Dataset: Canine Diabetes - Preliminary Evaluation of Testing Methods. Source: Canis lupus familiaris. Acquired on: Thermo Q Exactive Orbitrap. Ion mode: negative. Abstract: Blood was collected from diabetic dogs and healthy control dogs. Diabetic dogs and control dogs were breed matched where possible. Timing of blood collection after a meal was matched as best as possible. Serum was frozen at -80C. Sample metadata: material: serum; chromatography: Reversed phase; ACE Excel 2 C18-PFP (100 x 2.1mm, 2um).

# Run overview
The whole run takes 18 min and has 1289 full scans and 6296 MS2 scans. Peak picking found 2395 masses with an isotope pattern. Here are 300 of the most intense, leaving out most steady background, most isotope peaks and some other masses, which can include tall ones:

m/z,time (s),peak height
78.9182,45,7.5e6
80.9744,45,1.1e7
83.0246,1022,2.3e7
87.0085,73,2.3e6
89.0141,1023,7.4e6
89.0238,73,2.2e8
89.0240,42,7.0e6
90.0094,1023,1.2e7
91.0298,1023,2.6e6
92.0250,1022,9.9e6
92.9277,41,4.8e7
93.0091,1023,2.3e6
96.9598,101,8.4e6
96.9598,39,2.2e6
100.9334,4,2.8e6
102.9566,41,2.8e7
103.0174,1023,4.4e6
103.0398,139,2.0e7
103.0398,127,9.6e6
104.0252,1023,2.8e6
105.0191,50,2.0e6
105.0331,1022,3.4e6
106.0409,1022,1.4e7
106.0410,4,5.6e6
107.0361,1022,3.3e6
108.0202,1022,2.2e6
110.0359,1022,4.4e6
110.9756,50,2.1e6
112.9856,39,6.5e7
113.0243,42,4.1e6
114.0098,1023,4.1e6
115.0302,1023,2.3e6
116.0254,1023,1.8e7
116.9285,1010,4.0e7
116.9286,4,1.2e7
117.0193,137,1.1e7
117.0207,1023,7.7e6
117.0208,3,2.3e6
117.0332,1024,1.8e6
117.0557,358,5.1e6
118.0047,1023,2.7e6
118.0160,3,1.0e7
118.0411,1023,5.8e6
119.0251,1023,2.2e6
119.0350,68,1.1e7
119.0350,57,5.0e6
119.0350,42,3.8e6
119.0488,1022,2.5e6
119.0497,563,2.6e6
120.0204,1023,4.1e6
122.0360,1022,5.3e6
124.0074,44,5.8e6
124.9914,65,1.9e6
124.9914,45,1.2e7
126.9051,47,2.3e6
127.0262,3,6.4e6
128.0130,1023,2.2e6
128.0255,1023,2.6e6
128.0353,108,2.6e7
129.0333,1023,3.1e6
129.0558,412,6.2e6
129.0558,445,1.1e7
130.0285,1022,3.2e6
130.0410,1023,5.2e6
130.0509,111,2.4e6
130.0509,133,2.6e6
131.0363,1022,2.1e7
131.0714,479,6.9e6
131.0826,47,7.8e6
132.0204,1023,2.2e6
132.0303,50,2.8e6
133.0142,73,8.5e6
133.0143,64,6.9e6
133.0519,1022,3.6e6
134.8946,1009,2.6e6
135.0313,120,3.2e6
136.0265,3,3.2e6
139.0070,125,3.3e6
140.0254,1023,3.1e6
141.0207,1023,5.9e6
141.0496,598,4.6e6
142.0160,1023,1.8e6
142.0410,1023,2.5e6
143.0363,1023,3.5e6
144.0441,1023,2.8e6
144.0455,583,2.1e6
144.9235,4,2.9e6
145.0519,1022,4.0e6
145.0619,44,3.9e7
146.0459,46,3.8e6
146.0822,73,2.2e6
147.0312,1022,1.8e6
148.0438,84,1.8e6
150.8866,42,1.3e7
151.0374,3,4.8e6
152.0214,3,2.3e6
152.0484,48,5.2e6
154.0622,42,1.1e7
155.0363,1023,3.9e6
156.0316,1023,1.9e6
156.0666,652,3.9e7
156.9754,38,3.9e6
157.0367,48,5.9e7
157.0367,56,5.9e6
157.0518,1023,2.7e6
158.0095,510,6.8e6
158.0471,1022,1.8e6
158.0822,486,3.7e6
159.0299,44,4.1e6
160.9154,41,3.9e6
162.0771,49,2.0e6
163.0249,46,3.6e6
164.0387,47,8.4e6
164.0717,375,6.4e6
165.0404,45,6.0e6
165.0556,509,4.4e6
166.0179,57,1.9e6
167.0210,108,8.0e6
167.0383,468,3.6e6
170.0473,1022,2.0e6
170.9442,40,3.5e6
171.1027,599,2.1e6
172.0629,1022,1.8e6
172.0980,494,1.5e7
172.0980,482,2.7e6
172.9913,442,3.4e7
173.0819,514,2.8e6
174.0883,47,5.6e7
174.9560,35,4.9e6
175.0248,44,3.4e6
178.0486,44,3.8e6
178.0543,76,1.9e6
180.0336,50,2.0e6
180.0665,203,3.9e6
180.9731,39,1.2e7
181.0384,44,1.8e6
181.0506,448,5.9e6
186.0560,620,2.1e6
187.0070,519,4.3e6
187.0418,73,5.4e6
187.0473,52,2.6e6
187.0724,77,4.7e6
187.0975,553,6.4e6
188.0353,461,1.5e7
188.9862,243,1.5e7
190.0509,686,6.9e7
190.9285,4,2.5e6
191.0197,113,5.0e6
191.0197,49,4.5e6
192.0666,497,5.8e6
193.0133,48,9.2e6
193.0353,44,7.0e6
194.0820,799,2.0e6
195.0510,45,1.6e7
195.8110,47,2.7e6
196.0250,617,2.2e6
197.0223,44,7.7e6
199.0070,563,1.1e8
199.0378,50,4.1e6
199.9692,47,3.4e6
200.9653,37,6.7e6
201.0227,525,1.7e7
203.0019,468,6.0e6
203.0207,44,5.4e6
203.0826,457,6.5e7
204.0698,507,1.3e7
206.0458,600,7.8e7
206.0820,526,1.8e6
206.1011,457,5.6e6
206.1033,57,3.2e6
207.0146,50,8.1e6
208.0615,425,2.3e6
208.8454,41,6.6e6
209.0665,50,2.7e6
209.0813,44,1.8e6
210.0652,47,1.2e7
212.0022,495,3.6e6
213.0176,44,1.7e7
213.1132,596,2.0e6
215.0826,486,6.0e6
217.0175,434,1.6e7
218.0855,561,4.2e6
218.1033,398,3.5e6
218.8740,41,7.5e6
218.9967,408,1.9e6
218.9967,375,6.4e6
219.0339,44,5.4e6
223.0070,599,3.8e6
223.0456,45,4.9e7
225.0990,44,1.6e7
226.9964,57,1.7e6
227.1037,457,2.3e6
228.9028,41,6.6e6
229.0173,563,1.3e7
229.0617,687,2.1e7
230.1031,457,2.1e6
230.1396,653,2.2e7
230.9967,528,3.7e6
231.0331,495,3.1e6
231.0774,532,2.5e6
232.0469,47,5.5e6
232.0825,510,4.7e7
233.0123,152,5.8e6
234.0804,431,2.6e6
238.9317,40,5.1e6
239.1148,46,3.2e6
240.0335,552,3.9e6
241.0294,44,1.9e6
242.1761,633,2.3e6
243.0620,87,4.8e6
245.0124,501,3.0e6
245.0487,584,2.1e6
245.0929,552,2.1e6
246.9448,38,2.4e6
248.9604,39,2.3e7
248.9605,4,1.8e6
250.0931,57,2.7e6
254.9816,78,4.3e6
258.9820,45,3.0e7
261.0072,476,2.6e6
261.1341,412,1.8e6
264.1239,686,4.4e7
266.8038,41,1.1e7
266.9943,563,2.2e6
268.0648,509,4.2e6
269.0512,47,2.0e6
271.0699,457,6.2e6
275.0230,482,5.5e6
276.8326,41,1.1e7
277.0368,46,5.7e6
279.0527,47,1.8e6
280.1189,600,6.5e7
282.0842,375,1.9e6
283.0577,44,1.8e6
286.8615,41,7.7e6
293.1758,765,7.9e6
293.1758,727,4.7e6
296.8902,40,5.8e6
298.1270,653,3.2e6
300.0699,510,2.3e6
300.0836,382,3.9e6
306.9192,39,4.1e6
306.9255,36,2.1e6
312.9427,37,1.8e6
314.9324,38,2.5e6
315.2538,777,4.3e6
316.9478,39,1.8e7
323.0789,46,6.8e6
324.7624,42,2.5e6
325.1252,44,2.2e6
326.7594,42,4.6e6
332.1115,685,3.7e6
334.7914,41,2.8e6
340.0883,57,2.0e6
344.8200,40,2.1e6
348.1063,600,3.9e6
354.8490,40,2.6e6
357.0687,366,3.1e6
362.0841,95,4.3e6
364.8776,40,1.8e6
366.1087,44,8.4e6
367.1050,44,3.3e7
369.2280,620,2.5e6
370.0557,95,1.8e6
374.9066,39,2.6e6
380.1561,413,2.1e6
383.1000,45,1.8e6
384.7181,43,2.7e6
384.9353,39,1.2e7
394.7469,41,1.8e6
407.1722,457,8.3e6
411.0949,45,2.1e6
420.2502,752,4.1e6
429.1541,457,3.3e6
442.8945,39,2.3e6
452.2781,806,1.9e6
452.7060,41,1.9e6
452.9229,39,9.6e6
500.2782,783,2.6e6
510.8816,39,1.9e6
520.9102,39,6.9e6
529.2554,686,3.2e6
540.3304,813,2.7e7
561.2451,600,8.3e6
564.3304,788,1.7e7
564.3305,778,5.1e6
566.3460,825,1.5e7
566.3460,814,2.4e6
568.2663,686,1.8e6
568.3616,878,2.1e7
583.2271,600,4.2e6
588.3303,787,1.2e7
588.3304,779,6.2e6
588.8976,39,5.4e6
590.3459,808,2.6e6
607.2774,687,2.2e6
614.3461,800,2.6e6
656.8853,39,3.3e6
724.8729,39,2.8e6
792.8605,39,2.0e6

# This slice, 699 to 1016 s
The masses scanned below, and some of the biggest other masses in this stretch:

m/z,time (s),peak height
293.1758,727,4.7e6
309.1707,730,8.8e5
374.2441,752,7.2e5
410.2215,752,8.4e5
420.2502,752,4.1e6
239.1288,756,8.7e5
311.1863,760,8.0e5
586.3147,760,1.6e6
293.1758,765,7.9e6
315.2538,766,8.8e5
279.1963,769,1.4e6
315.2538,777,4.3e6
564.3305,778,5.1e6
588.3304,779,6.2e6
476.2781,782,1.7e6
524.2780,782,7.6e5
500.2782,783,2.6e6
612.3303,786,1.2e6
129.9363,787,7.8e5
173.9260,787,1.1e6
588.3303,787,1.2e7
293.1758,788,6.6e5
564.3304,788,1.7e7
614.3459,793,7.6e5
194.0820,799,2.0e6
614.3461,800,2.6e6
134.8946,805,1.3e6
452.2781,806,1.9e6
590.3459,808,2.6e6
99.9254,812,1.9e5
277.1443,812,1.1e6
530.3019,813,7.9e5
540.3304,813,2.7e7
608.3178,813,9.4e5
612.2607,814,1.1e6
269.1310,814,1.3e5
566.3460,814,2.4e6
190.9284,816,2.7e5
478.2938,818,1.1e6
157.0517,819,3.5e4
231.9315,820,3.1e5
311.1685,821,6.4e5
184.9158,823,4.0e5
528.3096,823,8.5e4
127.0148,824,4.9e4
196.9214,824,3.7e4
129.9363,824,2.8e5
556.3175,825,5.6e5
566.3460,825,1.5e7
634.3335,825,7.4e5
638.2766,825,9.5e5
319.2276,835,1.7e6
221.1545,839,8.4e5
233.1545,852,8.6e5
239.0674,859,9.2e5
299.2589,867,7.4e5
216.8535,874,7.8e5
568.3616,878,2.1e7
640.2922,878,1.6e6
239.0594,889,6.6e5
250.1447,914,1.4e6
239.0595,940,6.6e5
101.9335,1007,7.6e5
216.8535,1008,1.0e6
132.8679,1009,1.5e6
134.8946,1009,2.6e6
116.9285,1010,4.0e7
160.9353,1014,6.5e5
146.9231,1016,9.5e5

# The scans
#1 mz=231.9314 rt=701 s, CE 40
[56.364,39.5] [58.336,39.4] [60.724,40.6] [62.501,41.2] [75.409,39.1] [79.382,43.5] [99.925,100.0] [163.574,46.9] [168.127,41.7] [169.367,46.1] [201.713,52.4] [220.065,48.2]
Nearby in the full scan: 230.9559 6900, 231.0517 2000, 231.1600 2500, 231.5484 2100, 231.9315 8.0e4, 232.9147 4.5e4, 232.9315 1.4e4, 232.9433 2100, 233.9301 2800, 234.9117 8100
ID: Likely inorganic or metal-containing ion. A better scan would help confirm this. (p = 0.78)

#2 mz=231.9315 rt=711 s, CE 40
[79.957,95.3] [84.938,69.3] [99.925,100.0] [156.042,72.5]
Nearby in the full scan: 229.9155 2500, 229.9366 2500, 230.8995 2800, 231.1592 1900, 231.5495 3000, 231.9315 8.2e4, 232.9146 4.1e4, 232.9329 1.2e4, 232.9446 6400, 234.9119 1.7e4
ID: Likely inorganic or metal-containing ion. (p = 0.65)

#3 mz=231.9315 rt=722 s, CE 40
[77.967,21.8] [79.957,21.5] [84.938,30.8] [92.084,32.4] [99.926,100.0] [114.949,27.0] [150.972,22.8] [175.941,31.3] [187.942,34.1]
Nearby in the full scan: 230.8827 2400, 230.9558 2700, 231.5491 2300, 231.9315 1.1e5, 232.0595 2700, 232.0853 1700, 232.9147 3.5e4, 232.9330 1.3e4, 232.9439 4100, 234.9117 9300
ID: Likely inorganic or metal-containing ion. (p = 0.65)

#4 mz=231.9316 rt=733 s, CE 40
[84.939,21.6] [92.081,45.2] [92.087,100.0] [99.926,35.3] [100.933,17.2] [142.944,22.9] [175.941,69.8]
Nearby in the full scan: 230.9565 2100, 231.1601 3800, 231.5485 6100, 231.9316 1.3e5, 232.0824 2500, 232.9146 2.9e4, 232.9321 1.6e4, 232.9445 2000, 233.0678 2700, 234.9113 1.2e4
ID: Likely inorganic or metal-containing ion. A better scan would help confirm this. (p = 0.78)

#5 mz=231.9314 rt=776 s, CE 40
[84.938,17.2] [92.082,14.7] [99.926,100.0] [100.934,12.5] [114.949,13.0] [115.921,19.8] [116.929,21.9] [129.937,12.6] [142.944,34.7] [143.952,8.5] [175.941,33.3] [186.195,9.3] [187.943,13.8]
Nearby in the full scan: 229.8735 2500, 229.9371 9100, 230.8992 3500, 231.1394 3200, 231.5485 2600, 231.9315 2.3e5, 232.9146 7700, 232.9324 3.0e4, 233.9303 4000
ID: Likely inorganic or metal-containing ion. (p = 0.80)

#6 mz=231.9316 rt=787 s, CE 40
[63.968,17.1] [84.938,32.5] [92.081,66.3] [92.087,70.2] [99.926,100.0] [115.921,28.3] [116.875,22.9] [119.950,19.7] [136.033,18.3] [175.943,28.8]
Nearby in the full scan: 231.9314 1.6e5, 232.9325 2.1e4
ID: Likely inorganic or metal-containing ion. A better scan would help confirm this. (p = 0.78)

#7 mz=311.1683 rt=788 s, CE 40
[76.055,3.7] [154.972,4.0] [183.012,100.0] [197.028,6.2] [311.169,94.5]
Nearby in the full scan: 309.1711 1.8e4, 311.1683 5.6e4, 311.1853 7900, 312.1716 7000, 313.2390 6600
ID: Likely C11-LAS, CCCCCCC(CCCC)c1ccc(S(=O)(=O)O)cc1 or a close isomer (C17H28O3S, [M-H]-). (p = 0.81).
Peaks: m/z 311.169 precursor; m/z 197.028 C9H9O3S-; m/z 183.012 C8H7O3S-

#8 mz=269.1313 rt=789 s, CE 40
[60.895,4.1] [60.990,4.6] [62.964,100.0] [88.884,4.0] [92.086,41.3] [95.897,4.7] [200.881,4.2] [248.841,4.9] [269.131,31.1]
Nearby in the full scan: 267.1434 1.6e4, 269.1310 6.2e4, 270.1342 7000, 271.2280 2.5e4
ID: Likely formula C14H23O3P ([M-H]-, ion C14H22O3P-). A better scan would help confirm this. (p = 0.74)

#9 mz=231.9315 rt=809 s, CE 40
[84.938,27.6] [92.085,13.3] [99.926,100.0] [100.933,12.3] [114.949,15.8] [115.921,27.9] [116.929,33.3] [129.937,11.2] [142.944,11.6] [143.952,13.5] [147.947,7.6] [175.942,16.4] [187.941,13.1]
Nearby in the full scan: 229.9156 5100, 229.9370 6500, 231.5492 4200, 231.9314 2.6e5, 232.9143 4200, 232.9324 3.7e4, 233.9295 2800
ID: Likely inorganic or metal-containing ion. (p = 0.80)

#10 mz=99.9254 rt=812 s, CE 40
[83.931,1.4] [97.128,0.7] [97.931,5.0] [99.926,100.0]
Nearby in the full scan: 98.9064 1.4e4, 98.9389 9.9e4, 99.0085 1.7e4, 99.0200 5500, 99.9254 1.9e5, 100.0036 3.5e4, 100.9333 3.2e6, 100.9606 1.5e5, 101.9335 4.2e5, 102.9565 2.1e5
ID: Likely inorganic or metal-containing ion. A better scan would help confirm this. (p = 0.78)

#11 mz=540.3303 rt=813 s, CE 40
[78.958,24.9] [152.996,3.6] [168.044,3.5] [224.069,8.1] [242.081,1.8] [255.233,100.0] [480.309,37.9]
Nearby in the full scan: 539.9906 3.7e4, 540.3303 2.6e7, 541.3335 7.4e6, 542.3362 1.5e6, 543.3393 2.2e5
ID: LPC 16:0, C24H50NO7P, [M+HCOO]-; lysophosphatidylcholine by its class-specific fragments.
Peaks: m/z 480.309 C23H47NO7P- loss of C2H4O2; m/z 255.233 C16H31O2-; m/z 224.069 C7H15NO5P-; m/z 78.958 O3P-

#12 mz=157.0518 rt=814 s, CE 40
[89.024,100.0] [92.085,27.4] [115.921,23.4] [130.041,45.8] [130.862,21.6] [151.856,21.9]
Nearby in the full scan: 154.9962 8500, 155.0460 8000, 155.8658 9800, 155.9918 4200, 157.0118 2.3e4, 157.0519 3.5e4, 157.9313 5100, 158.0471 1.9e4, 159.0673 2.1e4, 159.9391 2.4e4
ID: Losses from the precursor: HCN to 130.041.

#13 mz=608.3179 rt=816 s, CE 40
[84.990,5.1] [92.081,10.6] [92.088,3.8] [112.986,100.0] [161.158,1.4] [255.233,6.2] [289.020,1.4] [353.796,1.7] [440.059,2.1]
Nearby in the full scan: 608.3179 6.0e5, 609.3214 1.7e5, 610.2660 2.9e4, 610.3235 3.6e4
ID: Comes out with scan 11, and together they fit one molecule, C24H50NO7P, as [M+HCOO]- there and [M+HCOO+HCOONa]- here. So this ion is probably C26H52NNaO11P-.
Peaks: m/z 255.233 C16H31O2-; m/z 112.986 C2H2NaO4-; m/z 84.990 CH2NaO3-

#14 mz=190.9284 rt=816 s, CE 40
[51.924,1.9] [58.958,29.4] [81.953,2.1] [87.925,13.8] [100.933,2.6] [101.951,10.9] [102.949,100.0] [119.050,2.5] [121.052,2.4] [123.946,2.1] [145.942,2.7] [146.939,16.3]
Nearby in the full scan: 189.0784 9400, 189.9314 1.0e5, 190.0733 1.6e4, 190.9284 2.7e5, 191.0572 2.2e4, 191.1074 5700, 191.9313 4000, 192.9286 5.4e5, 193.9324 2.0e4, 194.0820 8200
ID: Likely inorganic or metal-containing ion. (p = 0.80)

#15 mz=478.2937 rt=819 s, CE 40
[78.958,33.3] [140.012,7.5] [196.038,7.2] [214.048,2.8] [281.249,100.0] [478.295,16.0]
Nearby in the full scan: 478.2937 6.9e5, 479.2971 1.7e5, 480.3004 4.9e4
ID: LPE 18:1, C23H46NO7P, [M-H]-; lysophosphatidylethanolamine by its class-specific fragments.
Peaks: m/z 478.295 precursor; m/z 281.249 C18H33O2-; m/z 196.038 C5H11NO5P-; m/z 140.012 C2H7NO4P-; m/z 78.958 O3P-

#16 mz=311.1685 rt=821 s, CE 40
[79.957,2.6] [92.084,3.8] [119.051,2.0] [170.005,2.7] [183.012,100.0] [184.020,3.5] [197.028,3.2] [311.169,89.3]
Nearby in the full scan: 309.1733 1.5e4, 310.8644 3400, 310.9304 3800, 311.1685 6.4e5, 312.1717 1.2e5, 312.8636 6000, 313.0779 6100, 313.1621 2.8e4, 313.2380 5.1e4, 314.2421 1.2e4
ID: Likely formula C17H28O3S ([M-H]-, ion C17H27O3S-). (p = 0.99).
Peaks: m/z 311.169 precursor; m/z 183.012 C8H7O3S-
Possible structures for C17H28O3S [M-H]- (probability): 4-undecan-3-ylbenzenesulfonic acid, CCCCCCCCC(CC)c1ccc(S(=O)(=O)O)cc1: 0.13; 4-undecan-6-ylbenzenesulfonic acid, CCCCCC(CCCCC)c1ccc(S(=O)(=O)O)cc1: 0.11; C11-LAS, CCCCCCC(CCCC)c1ccc(S(=O)(=O)O)cc1: 0.07; 4-undecan-2-ylbenzenesulfonic acid, CCCCCCCCCC(C)c1ccc(S(=O)(=O)O)cc1: 0.07; something else: 0.62

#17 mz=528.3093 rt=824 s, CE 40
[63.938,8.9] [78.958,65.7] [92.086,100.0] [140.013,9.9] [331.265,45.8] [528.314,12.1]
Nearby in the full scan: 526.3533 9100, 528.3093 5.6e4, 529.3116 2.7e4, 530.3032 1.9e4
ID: lysophosphatidylethanolamine; LPE 22:4; C27H48NO7P; [M-H]-.
Peaks: m/z 528.314 precursor; m/z 331.265 C22H35O2-; m/z 78.958 O3P-

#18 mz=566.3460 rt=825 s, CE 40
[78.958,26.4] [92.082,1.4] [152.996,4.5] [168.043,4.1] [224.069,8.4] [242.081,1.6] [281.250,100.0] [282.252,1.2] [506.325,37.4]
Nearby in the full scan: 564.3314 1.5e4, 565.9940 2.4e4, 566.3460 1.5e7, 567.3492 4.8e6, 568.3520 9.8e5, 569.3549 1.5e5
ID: Level 3: LPC 18:1 | C26H52NO7P | [M+HCOO]-. The chain is known only by its carbons and double bonds.
Peaks: m/z 506.325 C25H49NO7P- loss of C2H4O2; m/z 281.250 C18H33O2-; m/z 224.069 C7H15NO5P-; m/z 168.043 C4H11NO4P-; m/z 152.996 C3H6O5P-; m/z 78.958 O3P-

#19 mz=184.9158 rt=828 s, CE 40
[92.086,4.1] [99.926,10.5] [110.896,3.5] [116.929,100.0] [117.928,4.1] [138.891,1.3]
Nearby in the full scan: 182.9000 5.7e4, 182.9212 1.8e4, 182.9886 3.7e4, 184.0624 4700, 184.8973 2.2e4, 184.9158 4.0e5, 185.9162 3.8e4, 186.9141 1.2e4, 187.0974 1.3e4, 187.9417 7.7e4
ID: Likely inorganic or metal-containing ion. (p = 0.80)

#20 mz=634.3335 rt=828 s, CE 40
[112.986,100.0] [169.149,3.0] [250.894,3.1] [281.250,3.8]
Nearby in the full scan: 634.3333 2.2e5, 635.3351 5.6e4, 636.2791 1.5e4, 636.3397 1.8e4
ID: Elutes with scan 18, and together they fit one molecule, C26H52NO7P, as [M+HCOO]- there and [M+HCOO+HCOONa]- here. That would make the ion C28H54NNaO11P-.
Peaks: m/z 112.986 C2H2NaO4-

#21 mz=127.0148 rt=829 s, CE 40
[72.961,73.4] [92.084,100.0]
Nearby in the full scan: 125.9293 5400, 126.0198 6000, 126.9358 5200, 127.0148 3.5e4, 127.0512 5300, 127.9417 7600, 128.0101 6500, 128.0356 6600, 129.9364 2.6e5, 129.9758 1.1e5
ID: Ion formula C4H3N2O3-; adduct and structure open. A better scan would help confirm this. Some main peaks are unassigned, so the spectrum may be mixed.

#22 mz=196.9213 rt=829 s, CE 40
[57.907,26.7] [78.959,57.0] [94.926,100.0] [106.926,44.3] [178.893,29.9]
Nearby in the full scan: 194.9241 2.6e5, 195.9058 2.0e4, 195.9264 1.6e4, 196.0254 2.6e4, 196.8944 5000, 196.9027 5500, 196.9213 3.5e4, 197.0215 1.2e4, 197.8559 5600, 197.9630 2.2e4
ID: Likely inorganic or metal-containing ion. (p = 0.65)

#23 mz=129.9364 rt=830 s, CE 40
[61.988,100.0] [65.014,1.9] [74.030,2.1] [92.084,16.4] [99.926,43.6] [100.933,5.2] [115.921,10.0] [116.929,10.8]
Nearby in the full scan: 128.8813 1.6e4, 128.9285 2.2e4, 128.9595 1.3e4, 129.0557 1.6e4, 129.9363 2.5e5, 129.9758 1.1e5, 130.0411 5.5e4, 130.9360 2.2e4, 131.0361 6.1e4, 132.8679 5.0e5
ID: Likely inorganic or metal-containing ion. (p = 0.80)

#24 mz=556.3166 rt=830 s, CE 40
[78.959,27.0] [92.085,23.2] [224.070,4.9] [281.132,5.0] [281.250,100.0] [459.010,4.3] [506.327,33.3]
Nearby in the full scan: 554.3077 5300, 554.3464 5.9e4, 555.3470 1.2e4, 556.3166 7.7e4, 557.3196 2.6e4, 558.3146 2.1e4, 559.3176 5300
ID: Elutes with scan 18, and the two masses fit one molecule, C26H52NO7P, as [M+HCOO]- there and [M+Cl]- here. The ion is then C26H52ClNO7P-.

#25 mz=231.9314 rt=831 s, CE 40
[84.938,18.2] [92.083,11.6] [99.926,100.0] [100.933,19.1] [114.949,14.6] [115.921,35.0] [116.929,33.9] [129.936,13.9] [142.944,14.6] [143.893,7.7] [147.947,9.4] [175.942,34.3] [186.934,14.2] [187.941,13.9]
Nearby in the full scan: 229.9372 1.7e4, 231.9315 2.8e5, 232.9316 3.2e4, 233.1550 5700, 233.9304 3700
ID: Likely inorganic or metal-containing ion. (p = 0.80)

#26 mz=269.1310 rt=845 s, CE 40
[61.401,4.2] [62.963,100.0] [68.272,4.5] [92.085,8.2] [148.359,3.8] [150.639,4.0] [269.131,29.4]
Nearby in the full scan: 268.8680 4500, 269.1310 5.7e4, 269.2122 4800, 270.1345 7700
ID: Ion formula C14H22O3P-; adduct and structure open. (p = 0.97).
Possible structures for C14H23O3P [M-H]- (probability): (2,4-ditert-butylphenyl) dihydrogen phosphite, CC(C)(C)c1ccc(OP(O)O)c(C(C)(C)C)c1: 0.09; (3,5-ditert-butylphenyl) dihydrogen phosphite, CC(C)(C)c1cc(OP(O)O)cc(C(C)(C)C)c1: 0.07; (2,6-ditert-butylphenyl) dihydrogen phosphite, CC(C)(C)c1cccc(C(C)(C)C)c1OP(O)O: 0.04; something else: 0.80

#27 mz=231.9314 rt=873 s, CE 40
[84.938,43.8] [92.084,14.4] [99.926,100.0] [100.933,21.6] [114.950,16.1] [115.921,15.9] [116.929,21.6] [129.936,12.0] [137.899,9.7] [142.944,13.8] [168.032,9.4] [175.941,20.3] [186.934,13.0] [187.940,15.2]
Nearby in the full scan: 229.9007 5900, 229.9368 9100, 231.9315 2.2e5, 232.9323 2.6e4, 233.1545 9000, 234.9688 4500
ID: Likely inorganic or metal-containing ion. (p = 0.80)

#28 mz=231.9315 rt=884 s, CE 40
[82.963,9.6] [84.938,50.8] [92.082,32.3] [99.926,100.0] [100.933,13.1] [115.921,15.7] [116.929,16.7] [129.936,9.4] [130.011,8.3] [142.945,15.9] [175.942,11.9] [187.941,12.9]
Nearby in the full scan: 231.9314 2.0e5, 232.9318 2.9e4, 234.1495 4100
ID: Likely inorganic or metal-containing ion. (p = 0.80)

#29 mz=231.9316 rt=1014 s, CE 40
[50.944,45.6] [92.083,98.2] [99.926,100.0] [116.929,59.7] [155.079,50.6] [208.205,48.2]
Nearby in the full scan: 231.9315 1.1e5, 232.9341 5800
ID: Likely inorganic or metal-containing ion. A better scan would help confirm this. (p = 0.78)

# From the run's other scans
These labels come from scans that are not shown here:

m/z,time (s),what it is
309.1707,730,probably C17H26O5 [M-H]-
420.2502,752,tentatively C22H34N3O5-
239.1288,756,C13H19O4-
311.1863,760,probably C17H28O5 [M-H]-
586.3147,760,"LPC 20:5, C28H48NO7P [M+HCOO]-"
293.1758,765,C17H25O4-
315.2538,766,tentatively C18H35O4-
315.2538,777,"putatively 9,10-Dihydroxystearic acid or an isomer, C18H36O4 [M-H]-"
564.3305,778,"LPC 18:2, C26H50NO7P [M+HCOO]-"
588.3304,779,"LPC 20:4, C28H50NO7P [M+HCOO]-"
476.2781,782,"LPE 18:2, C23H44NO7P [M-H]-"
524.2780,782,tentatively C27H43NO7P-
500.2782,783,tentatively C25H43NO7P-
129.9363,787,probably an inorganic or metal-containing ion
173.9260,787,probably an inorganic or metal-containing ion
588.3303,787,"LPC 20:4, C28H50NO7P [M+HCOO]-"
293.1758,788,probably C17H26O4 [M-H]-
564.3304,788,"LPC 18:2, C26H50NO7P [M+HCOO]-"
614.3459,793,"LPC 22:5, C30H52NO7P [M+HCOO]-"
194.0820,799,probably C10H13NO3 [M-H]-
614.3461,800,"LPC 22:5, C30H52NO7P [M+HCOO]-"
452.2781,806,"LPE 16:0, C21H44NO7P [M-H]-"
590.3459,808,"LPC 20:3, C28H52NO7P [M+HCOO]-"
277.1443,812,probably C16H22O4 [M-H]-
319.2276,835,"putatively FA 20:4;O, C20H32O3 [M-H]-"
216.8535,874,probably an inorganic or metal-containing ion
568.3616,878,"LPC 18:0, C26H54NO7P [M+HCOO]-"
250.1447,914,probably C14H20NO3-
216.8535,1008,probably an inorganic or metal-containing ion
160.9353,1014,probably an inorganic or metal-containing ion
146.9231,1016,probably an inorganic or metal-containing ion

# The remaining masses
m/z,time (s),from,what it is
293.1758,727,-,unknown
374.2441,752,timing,probably [M-H]- of the molecule that gives 420.2502 (tentatively C21H33N3O3)
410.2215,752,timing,probably [M+Cl]- of the molecule that gives 420.2502 (tentatively C21H33N3O3)
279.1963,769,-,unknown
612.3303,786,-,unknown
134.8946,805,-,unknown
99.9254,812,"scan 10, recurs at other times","probably an inorganic or metal-containing ion (perhaps background, or a peak's tail)"
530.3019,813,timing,probably [M+Cl]- of the molecule that gives 540.3304 (LPC 16:0)
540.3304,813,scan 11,"LPC 16:0, C24H50NO7P [M+HCOO]-"
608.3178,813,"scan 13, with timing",probably [M+HCOO+HCOONa]- of the molecule that gives 540.3304 (LPC 16:0)
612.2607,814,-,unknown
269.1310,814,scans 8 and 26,probably C14H23O3P [M-H]-
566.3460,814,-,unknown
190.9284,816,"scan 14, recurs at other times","probably an inorganic or metal-containing ion (perhaps background, or a peak's tail)"
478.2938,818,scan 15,"LPE 18:1, C23H46NO7P [M-H]-"
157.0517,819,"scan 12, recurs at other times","unknown (perhaps background, or a peak's tail)"
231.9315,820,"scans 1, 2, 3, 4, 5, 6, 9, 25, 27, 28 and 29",probably an inorganic or metal-containing ion
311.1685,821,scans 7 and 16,"likely C11-LAS or an isomer, C17H28O3S [M-H]-, usually a lab contaminant"
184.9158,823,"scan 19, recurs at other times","probably an inorganic or metal-containing ion (perhaps background, or a peak's tail)"
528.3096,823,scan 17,"LPE 22:4, C27H48NO7P [M-H]-"
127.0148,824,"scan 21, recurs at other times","probably C4H3N2O3- (the spectrum may be mixed) (perhaps background, or a peak's tail)"
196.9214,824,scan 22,probably an inorganic or metal-containing ion
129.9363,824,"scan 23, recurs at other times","probably an inorganic or metal-containing ion (perhaps background, or a peak's tail)"
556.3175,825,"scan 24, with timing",probably [M+Cl]- of the molecule that gives 566.3460 (LPC 18:1)
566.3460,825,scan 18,"LPC 18:1, C26H52NO7P [M+HCOO]-"
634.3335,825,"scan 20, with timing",probably [M+HCOO+HCOONa]- of the molecule that gives 566.3460 (LPC 18:1)
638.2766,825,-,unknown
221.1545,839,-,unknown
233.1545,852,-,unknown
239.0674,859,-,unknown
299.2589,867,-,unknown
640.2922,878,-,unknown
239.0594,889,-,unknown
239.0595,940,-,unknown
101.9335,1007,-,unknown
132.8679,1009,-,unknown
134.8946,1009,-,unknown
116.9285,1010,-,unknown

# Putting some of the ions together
- At 752 s, 3 masses probably come from one molecule, C21H33N3O3: 420.2502 [M+HCOO]-, 374.2441 [M-H]- and 410.2215 [M+Cl]-.
- At 813 s, 3 masses probably come from one molecule, LPC 16:0 (C24H50NO7P): 540.3304 [M+HCOO]-, 530.3019 [M+Cl]- and 608.3178 [M+HCOO+HCOONa]-.
- At 825 s, 3 masses probably come from one molecule, LPC 18:1 (C26H52NO7P): 566.3460 [M+HCOO]-, 556.3175 [M+Cl]- and 634.3335 [M+HCOO+HCOONa]-.